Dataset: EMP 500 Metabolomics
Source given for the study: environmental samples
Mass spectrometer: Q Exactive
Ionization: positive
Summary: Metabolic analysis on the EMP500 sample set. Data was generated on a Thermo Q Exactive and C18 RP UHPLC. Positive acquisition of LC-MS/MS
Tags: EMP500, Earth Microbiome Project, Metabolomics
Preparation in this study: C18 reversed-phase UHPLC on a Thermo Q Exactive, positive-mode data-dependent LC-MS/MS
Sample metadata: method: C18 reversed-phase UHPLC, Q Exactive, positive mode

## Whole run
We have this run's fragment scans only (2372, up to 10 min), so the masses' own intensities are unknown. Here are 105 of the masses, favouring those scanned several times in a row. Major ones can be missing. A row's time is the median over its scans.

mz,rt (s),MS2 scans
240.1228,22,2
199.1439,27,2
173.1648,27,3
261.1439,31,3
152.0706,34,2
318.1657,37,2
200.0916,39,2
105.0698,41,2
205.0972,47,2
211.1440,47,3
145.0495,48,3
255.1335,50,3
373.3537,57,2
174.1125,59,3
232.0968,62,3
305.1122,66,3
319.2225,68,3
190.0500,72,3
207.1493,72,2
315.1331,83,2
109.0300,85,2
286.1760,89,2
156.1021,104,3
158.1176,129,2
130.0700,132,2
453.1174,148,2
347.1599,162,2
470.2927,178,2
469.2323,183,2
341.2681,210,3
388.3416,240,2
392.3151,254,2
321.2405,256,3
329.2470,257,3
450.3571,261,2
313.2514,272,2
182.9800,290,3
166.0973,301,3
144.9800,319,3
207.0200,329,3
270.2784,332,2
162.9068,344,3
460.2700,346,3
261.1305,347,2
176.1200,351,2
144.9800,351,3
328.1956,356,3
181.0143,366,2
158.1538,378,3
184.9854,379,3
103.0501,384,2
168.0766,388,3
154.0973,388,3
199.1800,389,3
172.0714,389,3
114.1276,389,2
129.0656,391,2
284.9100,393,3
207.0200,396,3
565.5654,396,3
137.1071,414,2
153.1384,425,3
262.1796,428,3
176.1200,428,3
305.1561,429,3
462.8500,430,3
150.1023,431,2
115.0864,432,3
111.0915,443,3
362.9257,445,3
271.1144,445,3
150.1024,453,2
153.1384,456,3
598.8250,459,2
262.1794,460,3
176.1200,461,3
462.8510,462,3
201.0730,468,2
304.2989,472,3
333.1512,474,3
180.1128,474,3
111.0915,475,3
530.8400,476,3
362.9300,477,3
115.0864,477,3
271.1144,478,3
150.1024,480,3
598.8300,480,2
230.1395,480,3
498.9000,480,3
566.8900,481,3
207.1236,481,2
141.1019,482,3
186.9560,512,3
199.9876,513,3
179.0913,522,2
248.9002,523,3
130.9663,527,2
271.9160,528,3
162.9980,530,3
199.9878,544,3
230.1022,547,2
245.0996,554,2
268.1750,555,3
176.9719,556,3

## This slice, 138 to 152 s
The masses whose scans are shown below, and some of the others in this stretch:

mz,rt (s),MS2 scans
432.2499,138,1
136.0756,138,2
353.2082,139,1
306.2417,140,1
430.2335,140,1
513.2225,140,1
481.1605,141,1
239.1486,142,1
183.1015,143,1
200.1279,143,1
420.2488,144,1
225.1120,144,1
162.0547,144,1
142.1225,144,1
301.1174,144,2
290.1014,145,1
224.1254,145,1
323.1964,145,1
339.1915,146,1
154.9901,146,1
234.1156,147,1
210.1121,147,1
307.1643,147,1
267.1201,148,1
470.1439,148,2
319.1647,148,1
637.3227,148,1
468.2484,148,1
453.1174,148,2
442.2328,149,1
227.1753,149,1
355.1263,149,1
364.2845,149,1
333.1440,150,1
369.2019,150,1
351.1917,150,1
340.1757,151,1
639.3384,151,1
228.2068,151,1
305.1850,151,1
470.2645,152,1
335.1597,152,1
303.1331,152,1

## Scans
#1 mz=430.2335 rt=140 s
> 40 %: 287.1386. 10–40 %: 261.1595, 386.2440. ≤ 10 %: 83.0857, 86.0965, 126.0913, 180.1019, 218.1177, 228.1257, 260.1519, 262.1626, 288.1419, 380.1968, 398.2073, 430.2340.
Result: Best ion formula, uncertain: C23H32N3O5+.
Peaks: 83.0857 C6H11+; 126.0913 C7H12NO+; 218.1177 C13H16NO2+; 261.1595 C15H21N2O2+ loss of C8H11NO3; 287.1386 C16H19N2O3+ loss of C7H13NO2; 386.2440 C22H32N3O3+ loss of CO2; 430.2340 C23H32N3O5+ precursor

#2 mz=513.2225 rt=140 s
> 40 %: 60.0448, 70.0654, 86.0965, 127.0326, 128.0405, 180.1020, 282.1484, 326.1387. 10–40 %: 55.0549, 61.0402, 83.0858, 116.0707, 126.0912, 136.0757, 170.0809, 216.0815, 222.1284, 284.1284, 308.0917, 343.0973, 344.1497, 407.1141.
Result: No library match. No formula scored well. Small ions: 116.0707 C5H10NO2+, 86.0965 C5H12N+, 83.0858 C6H11+, 70.0654 C4H8N+, 60.0448 C2H6NO+, 55.0549 C4H7+. Possible markers: 86.0965 (leucine or isoleucine immonium), 70.0654 (proline immonium).

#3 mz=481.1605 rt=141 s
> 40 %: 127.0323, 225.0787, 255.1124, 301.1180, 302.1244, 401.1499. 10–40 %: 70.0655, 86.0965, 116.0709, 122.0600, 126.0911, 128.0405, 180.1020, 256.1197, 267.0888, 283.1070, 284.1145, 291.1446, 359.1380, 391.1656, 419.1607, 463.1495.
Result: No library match. Ranked ion formulas (unconfirmed): C26H29N2O3S2+, score 0.09; C17H29N4O10S+, score 0.09. Neutral losses: H2O to 463.1495. Small ions: 116.0709 C5H10NO2+, 86.0965 C5H12N+, 70.0655 C4H8N+. Possible markers: 86.0965 (leucine or isoleucine immonium), 70.0655 (proline immonium).

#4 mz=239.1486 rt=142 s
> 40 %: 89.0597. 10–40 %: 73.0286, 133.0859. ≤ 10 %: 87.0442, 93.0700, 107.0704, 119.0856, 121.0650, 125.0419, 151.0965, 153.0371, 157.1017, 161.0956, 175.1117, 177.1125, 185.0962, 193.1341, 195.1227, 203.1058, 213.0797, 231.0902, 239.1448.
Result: [M+H]+ of C10H22O6, probably pentaethylene glycol, OCCOCCOCCOCCOCCO. Class: Organooxygen compounds.
Structure candidates for C10H22O6 [M+H]+, most likely first: pentaethylene glycol, OCCOCCOCCOCCOCCO, p=85%; something else, p=15%
Peaks: 73.0286 C3H5O2+; 89.0597 C4H9O2+ loss of C6H14O4; 133.0859 C6H13O3+ loss of C4H10O3; 177.1125 C8H17O4+ loss of C2H6O2; 195.1227 C8H19O5+ loss of C2H4O

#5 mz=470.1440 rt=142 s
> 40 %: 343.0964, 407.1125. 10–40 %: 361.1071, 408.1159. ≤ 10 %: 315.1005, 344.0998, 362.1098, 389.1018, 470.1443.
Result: C24H24NO9+; most likely C24H20O9 as [M+NH4]+. No structure assigned.
Structure candidates for C24H20O9 [M+NH4]+, most likely first: O=C(O)Cc1ccc(O)c(-c2cc(CC(=O)O)cc(-c3cc(CC(=O)O)ccc3O)c2O)c1, p=24%; something else, p=76%
Peaks: 343.0964 C22H15O4+; 361.1071 C22H17O5+ loss of C2H7NO4; 389.1018 C23H17O6+; 407.1125 C23H19O7+ loss of CH5NO2; 470.1443 C24H24NO9+ precursor

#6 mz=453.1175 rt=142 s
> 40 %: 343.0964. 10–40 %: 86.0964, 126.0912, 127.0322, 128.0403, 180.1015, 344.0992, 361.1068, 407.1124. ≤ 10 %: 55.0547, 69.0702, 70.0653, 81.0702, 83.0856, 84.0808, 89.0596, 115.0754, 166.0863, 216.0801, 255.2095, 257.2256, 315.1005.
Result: Appears at about the same time as scan 5, and together they fit one molecule, C24H20O9, as [M+NH4]+ there and [M+H]+ here. Without that clue: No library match. Ranked ion formulas (unconfirmed): C16H25N2O11S+, score 0.16. Neutral losses: CH2O2 to 407.1124. Small ions: 89.0596 C4H9O2+, 86.0964 C5H12N+, 84.0808 C5H10N+, 83.0856 C6H11+, 70.0653 C4H8N+, 69.0702 C5H9+, 55.0547 C4H7+.

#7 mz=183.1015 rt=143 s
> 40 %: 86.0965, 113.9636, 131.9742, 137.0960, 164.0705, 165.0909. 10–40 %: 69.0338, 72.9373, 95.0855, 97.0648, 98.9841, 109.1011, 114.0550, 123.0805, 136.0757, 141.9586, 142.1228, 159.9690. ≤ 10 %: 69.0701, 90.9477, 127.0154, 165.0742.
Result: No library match. No formula scored well. Neutral losses: H2O to 165.0909, CH2O2 to 137.0960, C2H4O2 to 123.0805, C2H2O3 to 109.1011. Small ions: 114.0550 C5H8NO2+, 109.1011 C8H13+, 95.0855 C7H11+, 69.0701 C5H9+, 69.0338 C4H5O+.

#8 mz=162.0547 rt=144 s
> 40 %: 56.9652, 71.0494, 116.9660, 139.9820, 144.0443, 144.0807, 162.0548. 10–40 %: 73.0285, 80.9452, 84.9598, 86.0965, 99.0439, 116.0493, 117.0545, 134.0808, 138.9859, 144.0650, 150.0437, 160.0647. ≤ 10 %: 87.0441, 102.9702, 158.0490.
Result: C9H8NO2+; most likely C9H7NO2 as [M+H]+. No structure assigned. Some main peaks are unassigned, so the spectrum may be mixed.

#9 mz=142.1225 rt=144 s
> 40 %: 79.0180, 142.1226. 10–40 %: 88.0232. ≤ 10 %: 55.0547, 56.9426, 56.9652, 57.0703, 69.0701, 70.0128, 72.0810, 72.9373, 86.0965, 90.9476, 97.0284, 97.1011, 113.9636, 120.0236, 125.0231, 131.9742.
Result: The ion is C8H16NO+. A better scan would help confirm this.

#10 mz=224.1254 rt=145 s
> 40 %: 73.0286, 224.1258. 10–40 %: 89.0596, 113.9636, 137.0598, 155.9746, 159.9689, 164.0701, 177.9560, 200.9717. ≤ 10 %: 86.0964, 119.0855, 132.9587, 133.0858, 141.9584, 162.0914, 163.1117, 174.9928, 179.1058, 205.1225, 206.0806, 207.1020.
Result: Best ion formula, uncertain: C10H19NNaO3+. This ion alone may not settle the call.
Peaks: 73.0286 C3H5O2+ loss of C7H14NNaO; 86.0964 C5H12N+ loss of C5H7NaO3; 89.0596 C4H9O2+ loss of C6H10NNaO; 119.0855 C9H11+; 133.0858 C6H13O3+ loss of C4H6NNa; 137.0598 C8H9O2+; 224.1258 C10H19NNaO3+ precursor

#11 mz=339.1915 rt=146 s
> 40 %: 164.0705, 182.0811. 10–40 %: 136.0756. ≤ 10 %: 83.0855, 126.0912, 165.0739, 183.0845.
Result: Best ion formula, uncertain: C20H28NaO3+. This ion alone may not settle the call. Some main peaks are unassigned, so the spectrum may be mixed.

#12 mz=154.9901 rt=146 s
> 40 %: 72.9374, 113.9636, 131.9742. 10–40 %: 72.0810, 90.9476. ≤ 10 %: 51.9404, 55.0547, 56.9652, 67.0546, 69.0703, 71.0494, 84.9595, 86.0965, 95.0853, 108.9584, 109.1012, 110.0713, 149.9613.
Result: Reads as inorganic or metal-containing ion.

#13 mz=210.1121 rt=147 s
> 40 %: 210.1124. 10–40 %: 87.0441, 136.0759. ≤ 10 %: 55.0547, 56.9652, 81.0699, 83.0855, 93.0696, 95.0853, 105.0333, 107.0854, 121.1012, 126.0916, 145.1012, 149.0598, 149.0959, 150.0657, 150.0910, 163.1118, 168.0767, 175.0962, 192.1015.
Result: Best ion formula, uncertain: C11H16NO3+.
Peaks: 55.0547 C4H7+ loss of C7H9NO3; 81.0699 C6H9+ loss of C5H7NO3; 83.0855 C6H11+ loss of C5H5NO3; 87.0441 C4H7O2+ loss of C7H9NO; 93.0696 C7H9+ loss of C4H7NO3; 95.0853 C7H11+ loss of C4H5NO3; 105.0333 C7H5O+ loss of C4H11NO2; 107.0854 C8H11+ loss of C3H5NO3; 121.1012 C9H13+ loss of C2H3NO3; 126.0916 C7H12NO+ loss of C4H4O2; 136.0759 C8H10NO+ loss of C3H6O2; 149.0598 C9H9O2+ loss of C2H7NO; 149.0959 C10H13O+ loss of CH3NO2; 150.0910 C9H12NO+ loss of C2H4O2; 192.1015 C11H14NO2+ loss of H2O; 210.1124 C11H16NO3+ precursor

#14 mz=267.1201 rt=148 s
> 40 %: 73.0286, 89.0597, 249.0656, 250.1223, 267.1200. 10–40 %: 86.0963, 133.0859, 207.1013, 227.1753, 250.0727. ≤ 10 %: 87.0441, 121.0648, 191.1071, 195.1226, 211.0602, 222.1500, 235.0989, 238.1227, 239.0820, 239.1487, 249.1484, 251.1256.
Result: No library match. No formula scored well. Small ions: 89.0597 C4H9O2+, 86.0963 C5H12N+, 73.0286 C3H5O2+. Possible markers: 89.0597 (polyethylene glycol unit), 86.0963 (leucine or isoleucine immonium).

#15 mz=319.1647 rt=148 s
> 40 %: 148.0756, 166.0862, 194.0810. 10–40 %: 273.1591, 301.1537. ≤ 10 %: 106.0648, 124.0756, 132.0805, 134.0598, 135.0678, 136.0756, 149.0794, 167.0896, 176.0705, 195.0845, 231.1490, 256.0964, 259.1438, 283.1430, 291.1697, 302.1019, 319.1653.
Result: The ion is C17H23N2O4+.
Peaks: 124.0756 C7H10NO+ loss of C10H13NO3; 148.0756 C9H10NO+ loss of C8H13NO3; 166.0862 C9H12NO2+ loss of C8H11NO2; 176.0705 C10H10NO2+ loss of C7H13NO2; 194.0810 C10H12NO3+ loss of C7H11NO; 231.1490 C14H19N2O+ loss of C3H4O3; 256.0964 C15H14NO3+; 273.1591 C16H21N2O2+ loss of CH2O2; 301.1537 C17H21N2O3+ loss of H2O; 319.1653 C17H23N2O4+ precursor

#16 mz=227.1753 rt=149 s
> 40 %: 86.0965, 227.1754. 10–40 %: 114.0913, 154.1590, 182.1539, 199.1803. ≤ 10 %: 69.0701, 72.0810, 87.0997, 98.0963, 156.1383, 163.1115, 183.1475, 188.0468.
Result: The ion is C12H23N2O2+. Class: Carboxylic acids and derivatives.
Peaks: 72.0810 C4H10N+ loss of C8H13NO2; 86.0965 C5H12N+ loss of C7H11NO2; 114.0913 C6H12NO+ loss of C6H11NO; 154.1590 C10H20N+ loss of C2H3NO2; 182.1539 C11H20NO+ loss of CH3NO; 199.1803 C11H23N2O+ loss of CO; 227.1754 C12H23N2O2+ precursor

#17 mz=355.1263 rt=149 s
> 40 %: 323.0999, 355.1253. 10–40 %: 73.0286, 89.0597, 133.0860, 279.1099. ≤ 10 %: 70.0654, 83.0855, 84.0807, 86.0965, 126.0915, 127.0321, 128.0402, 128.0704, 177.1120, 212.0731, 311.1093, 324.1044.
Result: C17H20N2NaO5+; most likely C17H20N2O5 as [M+Na]+. No structure assigned. This ion alone may not settle the call.
Peaks: 73.0286 C3H5O2+; 83.0855 C6H11+; 86.0965 C5H12N+; 126.0915 C7H12NO+; 279.1099 C15H16N2NaO2+ loss of C2H4O3; 323.0999 C16H16N2NaO4+ loss of CH4O; 355.1253 C17H20N2NaO5+ precursor

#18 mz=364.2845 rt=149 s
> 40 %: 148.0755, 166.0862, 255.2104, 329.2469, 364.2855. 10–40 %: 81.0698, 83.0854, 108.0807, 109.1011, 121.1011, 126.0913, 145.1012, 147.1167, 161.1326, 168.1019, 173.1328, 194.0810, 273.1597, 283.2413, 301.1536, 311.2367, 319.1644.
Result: The ion is C22H38NO3+.
Peaks: 81.0698 C6H9+; 83.0854 C6H11+; 109.1011 C8H13+; 121.1011 C9H13+; 145.1012 C11H13+; 147.1167 C11H15+; 161.1326 C12H17+; 166.0862 C9H12NO2+ loss of C13H26O; 168.1019 C9H14NO2+ loss of C13H24O; 173.1328 C13H17+ loss of C9H21NO3; 194.0810 C10H12NO3+ loss of C12H26; 255.2104 C19H27+; 283.2413 C21H31+; 311.2367 C22H31O+ loss of 2 H2O + NH3; 329.2469 C22H33O2+ loss of H2O + NH3; 364.2855 C22H38NO3+ precursor

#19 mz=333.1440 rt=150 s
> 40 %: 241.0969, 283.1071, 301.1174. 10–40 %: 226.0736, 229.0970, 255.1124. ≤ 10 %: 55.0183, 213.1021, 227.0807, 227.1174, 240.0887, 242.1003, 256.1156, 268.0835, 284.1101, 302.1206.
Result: Appears at about the same time as scan 17, and together they fit one molecule, C17H20N2O5, as [M+Na]+ there and [M+H]+ here. That would make the ion C17H21N2O5+.
Peaks: 55.0183 C3H3O+; 213.1021 C13H13N2O+ loss of C4H8O4; 226.0736 C13H10N2O2+•; 227.1174 C14H15N2O+ loss of C3H6O4; 229.0970 C13H13N2O2+ loss of C4H8O3; 241.0969 C14H13N2O2+ loss of C3H8O3; 255.1124 C15H15N2O2+ loss of C2H6O3; 283.1071 C16H15N2O3+; 301.1174 C16H17N2O4+ loss of CH4O

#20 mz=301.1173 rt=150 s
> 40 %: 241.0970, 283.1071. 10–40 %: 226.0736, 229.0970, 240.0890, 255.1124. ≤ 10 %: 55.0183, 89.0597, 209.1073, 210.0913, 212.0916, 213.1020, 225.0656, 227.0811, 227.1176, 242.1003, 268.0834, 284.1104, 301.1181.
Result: The ion is C16H17N2O4+.
Peaks: 55.0183 C3H3O+; 213.1020 C13H13N2O+ loss of C3H4O3; 226.0736 C13H10N2O2+•; 227.1176 C14H15N2O+ loss of C2H2O3; 229.0970 C13H13N2O2+ loss of C3H4O2; 240.0890 C14H12N2O2+•; 241.0970 C14H13N2O2+ loss of C2H4O2; 255.1124 C15H15N2O2+ loss of CH2O2; 283.1071 C16H15N2O3+ loss of H2O; 301.1181 C16H17N2O4+ precursor

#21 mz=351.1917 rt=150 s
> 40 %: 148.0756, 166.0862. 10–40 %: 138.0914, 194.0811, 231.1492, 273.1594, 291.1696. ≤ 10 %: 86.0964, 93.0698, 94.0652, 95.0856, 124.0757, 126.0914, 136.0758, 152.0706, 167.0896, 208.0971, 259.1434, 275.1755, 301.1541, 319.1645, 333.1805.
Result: Best ion formula, uncertain: C18H27N2O5+.
Peaks: 95.0856 C7H11+; 126.0914 C7H12NO+; 136.0758 C8H10NO+; 138.0914 C8H12NO+; 148.0756 C9H10NO+; 166.0862 C9H12NO2+ loss of C9H15NO3; 194.0811 C10H12NO3+ loss of C8H15NO2; 231.1492 C14H19N2O+ loss of C4H8O4; 273.1594 C16H21N2O2+ loss of C2H6O3; 291.1696 C16H23N2O3+ loss of C2H4O2; 301.1541 C17H21N2O3+; 319.1645 C17H23N2O4+ loss of CH4O

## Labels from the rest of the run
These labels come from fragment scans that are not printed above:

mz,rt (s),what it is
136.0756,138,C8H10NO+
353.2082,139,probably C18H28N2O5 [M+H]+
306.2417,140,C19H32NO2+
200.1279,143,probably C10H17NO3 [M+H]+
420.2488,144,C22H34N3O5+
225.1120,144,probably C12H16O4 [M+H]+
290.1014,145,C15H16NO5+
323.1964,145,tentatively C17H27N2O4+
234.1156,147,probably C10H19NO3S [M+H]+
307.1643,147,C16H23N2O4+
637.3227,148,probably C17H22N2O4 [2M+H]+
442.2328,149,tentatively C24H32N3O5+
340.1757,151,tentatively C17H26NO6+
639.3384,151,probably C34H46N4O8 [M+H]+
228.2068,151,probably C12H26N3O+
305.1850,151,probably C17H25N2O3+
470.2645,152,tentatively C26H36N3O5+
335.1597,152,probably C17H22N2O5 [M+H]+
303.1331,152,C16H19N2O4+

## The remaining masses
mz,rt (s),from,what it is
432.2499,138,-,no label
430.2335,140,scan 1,tentatively C23H32N3O5+
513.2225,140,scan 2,no label
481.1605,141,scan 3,no label
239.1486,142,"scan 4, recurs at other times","likely pentaethylene glycol, C10H22O6 [M+H]+, usually a lab contaminant (perhaps background, or a peak's tail)"
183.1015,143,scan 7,no label
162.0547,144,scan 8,probably C9H7NO2 [M+H]+ (the spectrum may be mixed)
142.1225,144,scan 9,probably C8H16NO+
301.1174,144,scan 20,C16H17N2O4+
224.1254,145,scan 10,tentatively C10H19NNaO3+
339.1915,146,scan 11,tentatively C20H28NaO3+ (the spectrum may be mixed)
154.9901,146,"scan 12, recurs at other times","probably an inorganic or metal-containing ion (perhaps background, or a peak's tail)"
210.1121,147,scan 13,tentatively C11H16NO3+
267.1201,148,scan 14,no label
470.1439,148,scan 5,probably C24H20O9 [M+NH4]+
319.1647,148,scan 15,C17H23N2O4+
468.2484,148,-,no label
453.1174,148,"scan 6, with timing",probably [M+H]+ of the molecule that gives 470.1439 (C24H20O9)
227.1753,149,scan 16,C12H23N2O2+
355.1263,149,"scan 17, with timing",probably [M+Na]+ of the molecule that gives 333.1440 (C17H20N2O5)
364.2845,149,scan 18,C22H38NO3+
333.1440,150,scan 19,probably C17H20N2O5 [M+H]+
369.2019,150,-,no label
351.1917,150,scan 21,tentatively C18H27N2O5+

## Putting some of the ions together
- At 148 s, 2 masses probably come from one molecule, C24H20O9: 470.1439 [M+NH4]+ and 453.1174 [M+H]+.
- At 150 s, 2 masses probably come from one molecule, C17H20N2O5: 333.1440 [M+H]+ and 355.1263 [M+Na]+.